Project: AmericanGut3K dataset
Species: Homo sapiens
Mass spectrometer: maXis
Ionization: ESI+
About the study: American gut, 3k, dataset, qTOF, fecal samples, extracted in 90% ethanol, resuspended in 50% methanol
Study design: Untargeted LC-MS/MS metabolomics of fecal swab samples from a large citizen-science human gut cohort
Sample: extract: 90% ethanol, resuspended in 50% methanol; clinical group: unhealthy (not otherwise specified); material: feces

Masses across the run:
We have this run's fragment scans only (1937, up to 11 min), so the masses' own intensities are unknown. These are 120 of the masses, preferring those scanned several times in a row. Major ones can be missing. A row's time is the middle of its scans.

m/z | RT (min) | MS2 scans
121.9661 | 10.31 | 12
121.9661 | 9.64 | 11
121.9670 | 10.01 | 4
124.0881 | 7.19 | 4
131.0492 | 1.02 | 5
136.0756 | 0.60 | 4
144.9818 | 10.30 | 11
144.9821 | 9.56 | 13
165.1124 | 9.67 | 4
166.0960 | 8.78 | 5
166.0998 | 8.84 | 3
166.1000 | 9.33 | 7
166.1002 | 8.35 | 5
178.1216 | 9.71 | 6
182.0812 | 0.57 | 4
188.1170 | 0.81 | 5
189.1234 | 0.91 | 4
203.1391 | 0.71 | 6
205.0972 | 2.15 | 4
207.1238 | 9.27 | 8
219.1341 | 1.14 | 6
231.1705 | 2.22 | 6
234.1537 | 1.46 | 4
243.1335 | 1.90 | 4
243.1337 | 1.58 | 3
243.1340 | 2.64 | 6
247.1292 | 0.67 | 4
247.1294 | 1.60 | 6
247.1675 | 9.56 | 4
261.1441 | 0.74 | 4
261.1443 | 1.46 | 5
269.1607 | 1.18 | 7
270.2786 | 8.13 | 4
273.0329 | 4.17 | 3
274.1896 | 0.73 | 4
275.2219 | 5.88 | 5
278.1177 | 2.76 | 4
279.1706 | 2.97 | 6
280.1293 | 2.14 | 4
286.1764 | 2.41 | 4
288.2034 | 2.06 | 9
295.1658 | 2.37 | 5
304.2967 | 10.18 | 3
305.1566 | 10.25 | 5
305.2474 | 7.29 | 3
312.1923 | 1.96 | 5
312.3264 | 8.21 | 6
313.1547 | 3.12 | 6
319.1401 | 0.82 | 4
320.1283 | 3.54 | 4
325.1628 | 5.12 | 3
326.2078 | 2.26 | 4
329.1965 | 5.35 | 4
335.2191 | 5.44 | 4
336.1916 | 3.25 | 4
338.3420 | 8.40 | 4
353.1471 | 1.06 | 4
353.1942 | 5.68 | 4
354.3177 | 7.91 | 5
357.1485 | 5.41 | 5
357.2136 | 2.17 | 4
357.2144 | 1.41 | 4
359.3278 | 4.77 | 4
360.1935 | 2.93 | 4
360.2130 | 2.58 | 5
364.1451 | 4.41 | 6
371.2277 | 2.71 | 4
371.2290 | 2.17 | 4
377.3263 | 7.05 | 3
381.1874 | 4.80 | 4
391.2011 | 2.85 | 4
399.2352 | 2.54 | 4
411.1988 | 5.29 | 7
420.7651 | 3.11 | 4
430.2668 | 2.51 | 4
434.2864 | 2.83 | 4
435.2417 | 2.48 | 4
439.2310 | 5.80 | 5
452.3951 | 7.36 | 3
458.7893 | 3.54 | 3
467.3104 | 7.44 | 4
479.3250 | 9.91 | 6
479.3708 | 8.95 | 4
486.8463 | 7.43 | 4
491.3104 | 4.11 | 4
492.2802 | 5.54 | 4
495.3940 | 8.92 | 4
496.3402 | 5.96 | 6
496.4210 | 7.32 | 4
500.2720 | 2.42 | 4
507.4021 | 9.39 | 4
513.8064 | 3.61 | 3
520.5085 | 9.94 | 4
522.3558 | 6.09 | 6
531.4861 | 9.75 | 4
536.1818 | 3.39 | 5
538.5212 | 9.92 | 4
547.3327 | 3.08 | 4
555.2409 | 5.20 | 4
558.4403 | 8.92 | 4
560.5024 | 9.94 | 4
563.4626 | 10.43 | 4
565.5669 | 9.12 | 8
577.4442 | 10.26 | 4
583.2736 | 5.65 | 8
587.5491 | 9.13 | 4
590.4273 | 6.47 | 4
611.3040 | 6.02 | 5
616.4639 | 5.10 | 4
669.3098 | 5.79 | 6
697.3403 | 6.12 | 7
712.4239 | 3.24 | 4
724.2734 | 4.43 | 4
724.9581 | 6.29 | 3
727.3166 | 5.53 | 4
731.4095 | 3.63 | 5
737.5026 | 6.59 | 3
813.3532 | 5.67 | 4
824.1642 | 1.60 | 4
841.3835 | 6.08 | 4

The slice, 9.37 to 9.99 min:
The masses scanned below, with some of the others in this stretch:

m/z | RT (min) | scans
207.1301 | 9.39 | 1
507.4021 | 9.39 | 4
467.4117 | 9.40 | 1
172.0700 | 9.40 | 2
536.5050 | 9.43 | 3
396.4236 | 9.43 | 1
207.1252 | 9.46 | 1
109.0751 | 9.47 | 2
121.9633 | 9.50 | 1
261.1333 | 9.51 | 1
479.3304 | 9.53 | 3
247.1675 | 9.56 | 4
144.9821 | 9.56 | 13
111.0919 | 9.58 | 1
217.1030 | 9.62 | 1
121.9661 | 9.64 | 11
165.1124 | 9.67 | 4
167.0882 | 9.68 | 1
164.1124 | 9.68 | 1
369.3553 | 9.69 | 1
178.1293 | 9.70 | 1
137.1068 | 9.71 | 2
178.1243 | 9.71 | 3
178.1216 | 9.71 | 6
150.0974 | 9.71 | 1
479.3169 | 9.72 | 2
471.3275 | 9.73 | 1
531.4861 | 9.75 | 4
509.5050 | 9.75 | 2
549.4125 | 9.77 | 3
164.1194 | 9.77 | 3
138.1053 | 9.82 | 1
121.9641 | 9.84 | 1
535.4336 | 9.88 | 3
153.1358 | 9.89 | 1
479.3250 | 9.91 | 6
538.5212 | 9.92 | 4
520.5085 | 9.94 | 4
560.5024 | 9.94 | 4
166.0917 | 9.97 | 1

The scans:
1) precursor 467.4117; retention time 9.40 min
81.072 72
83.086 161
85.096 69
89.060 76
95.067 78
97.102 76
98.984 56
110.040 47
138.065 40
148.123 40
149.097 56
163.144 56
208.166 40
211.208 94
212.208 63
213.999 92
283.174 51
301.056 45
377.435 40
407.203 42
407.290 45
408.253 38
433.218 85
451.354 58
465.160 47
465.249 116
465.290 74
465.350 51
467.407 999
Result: Small ions: 163.144 C7H19N2O2+, 89.060 C4H9O2+, 83.086 C6H11+.

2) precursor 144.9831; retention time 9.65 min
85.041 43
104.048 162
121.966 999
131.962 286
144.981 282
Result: Reads as inorganic or metal-containing ion.

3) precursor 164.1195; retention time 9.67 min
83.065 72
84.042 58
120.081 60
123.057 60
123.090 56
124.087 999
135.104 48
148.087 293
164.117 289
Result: C9H14N3+; most likely C9H13N3 as [M+H]+. No structure assigned.
Annotated peaks:
- m/z 164.117 precursor
- m/z 148.087 C8H10N3+
- m/z 124.087 C6H10N3+
- m/z 120.081 C8H10N+

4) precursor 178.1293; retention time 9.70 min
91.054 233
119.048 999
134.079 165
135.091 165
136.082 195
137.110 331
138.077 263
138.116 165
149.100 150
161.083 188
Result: Mass differences fit C3H6 to 136.082.

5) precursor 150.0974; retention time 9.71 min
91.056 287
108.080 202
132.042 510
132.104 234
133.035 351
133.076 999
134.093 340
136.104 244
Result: Not annotated.

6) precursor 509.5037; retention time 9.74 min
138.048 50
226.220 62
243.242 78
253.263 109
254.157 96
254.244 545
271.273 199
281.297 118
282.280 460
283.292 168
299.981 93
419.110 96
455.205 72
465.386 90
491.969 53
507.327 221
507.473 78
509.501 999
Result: Tentative composition C32H65N2O2+.

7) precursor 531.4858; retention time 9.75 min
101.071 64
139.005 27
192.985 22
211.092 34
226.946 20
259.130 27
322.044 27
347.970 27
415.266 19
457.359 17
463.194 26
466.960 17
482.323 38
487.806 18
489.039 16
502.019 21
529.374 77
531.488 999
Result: Tentative composition C32H64N2NaO2+. This ion alone may not settle the call.

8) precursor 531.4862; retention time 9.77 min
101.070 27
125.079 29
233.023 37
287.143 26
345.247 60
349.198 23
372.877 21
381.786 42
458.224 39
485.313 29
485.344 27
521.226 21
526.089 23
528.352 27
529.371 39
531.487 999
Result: Composition C32H64N2NaO2+; not identified further. This ion alone may not settle the call.

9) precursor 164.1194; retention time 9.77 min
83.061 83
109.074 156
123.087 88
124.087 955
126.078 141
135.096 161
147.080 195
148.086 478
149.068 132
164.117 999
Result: Tentative composition C9H14N3+. This scan alone may not settle the call.

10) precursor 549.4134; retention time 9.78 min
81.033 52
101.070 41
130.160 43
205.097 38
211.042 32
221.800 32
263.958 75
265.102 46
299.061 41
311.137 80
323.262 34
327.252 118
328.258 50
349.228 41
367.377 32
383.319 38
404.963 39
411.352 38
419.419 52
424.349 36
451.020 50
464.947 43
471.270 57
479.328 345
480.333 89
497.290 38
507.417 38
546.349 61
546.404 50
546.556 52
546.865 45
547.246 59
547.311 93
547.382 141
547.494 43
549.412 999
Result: Small ions: 130.160 C8H20N+, 101.070 C4H9N2O+.

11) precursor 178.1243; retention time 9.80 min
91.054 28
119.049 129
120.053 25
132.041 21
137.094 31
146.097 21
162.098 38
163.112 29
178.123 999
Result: Small ions: 146.097 C10H12N+, 91.054 C7H7+.

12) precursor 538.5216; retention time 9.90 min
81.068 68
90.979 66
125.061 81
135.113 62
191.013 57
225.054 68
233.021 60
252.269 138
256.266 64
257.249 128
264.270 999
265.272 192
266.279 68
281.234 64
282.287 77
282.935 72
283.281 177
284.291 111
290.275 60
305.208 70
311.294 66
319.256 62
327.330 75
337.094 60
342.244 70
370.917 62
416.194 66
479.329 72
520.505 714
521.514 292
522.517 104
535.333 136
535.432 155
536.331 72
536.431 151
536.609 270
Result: A weak lead: Cer 34:1;O2, C34H67NO3, [M+H]+.

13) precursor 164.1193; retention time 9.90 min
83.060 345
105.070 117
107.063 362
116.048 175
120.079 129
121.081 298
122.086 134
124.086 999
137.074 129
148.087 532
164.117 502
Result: Tentative composition C9H14N3+. This scan alone may not settle the call.

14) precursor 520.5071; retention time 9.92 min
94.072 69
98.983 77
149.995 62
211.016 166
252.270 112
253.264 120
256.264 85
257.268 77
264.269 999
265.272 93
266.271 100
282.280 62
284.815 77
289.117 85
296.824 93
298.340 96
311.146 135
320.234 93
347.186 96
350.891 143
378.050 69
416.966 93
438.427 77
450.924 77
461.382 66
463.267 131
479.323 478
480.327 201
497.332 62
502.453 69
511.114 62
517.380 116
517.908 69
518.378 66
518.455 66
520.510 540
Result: Appears at about the same time as scan 12, and the two masses fit one molecule, C34H67NO3, as [M+H]+ there and [M+H-H2O]+ here. So this ion is probably C34H66NO2+.

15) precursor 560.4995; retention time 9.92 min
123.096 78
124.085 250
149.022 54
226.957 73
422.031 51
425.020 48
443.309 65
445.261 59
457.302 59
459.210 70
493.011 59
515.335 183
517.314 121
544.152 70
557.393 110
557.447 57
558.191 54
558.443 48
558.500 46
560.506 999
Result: Comes out with scan 12, and the two masses fit one molecule, C34H67NO3, as [M+H]+ there and [M+Na]+ here. Without that clue: Tentative composition C36H66NO3+. This scan alone may not settle the call.

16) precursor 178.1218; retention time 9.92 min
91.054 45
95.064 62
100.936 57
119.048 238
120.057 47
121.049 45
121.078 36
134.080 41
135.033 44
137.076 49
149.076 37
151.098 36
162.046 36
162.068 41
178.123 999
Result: Tentative composition C11H16NO+.

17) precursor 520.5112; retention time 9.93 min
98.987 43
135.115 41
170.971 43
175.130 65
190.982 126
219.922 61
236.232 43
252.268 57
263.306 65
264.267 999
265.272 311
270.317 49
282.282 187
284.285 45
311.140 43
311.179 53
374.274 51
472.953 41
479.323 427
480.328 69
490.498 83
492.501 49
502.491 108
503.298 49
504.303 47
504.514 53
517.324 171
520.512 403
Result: Comes out with scan 12, and the two masses fit one molecule, C34H67NO3, as [M+H]+ there and [M+H-H2O]+ here. The ion is then C34H66NO2+.

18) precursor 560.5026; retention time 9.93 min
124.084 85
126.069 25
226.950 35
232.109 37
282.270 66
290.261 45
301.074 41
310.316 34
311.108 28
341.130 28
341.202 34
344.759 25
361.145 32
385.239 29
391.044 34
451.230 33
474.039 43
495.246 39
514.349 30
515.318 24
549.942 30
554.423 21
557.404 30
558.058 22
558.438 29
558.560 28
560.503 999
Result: Appears at about the same time as scan 12, and together they fit one molecule, C34H67NO3, as [M+H]+ there and [M+Na]+ here. From this scan alone: Tentative composition C36H66NO3+. This scan alone may not settle the call.

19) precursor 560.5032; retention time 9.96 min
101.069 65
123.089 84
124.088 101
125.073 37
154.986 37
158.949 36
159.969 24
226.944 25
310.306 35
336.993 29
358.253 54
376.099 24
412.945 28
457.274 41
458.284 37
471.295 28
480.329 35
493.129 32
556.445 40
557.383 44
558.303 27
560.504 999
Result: Appears at about the same time as scan 12, and the two masses fit one molecule, C34H67NO3, as [M+H]+ there and [M+Na]+ here. Going by this scan only: Composition C36H66NO3+; not identified further. This scan alone may not settle the call.

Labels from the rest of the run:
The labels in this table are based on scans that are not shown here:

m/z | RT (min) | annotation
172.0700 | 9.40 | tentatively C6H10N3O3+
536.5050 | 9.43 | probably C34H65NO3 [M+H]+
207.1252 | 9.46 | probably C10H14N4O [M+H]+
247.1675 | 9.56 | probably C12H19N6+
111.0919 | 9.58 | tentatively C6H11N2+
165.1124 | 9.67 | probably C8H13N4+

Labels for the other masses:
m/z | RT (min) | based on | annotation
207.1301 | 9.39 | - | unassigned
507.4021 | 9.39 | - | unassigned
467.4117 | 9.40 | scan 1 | unassigned
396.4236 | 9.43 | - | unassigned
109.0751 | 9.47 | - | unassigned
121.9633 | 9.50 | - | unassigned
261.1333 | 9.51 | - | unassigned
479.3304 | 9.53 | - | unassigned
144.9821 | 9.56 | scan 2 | probably an inorganic or metal-containing ion
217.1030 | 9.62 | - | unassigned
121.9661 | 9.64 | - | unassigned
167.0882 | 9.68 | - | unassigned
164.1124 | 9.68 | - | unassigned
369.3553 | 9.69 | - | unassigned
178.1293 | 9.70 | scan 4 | unassigned
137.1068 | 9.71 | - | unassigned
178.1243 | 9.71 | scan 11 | unassigned
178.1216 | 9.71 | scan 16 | tentatively C11H16NO+
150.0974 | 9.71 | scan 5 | unassigned
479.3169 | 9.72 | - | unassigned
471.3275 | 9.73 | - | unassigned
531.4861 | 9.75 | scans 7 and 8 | tentatively C32H64N2NaO2+
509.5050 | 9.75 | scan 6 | tentatively C32H65N2O2+
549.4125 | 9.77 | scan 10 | unassigned
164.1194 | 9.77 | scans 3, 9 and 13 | probably C9H13N3 [M+H]+
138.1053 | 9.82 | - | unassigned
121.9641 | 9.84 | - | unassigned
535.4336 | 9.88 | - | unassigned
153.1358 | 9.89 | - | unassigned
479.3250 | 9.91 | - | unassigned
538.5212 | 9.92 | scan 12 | tentatively Cer 34:1;O2, C34H67NO3 [M+H]+
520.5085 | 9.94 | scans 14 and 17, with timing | probably [M+H-H2O]+ of the molecule that gives 538.5212 (tentatively Cer 34:1;O2)
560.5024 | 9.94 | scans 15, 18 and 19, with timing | tentatively C36H66NO3+, though it may just be [M+Na]+ of the molecule that gives 538.5212 (tentatively Cer 34:1;O2)
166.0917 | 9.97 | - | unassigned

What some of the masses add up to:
- At 9.92 min, 2 masses probably come from one molecule, tentatively Cer 34:1;O2 (C34H67NO3): 538.5212 [M+H]+ and 520.5085 [M+H-H2O]+.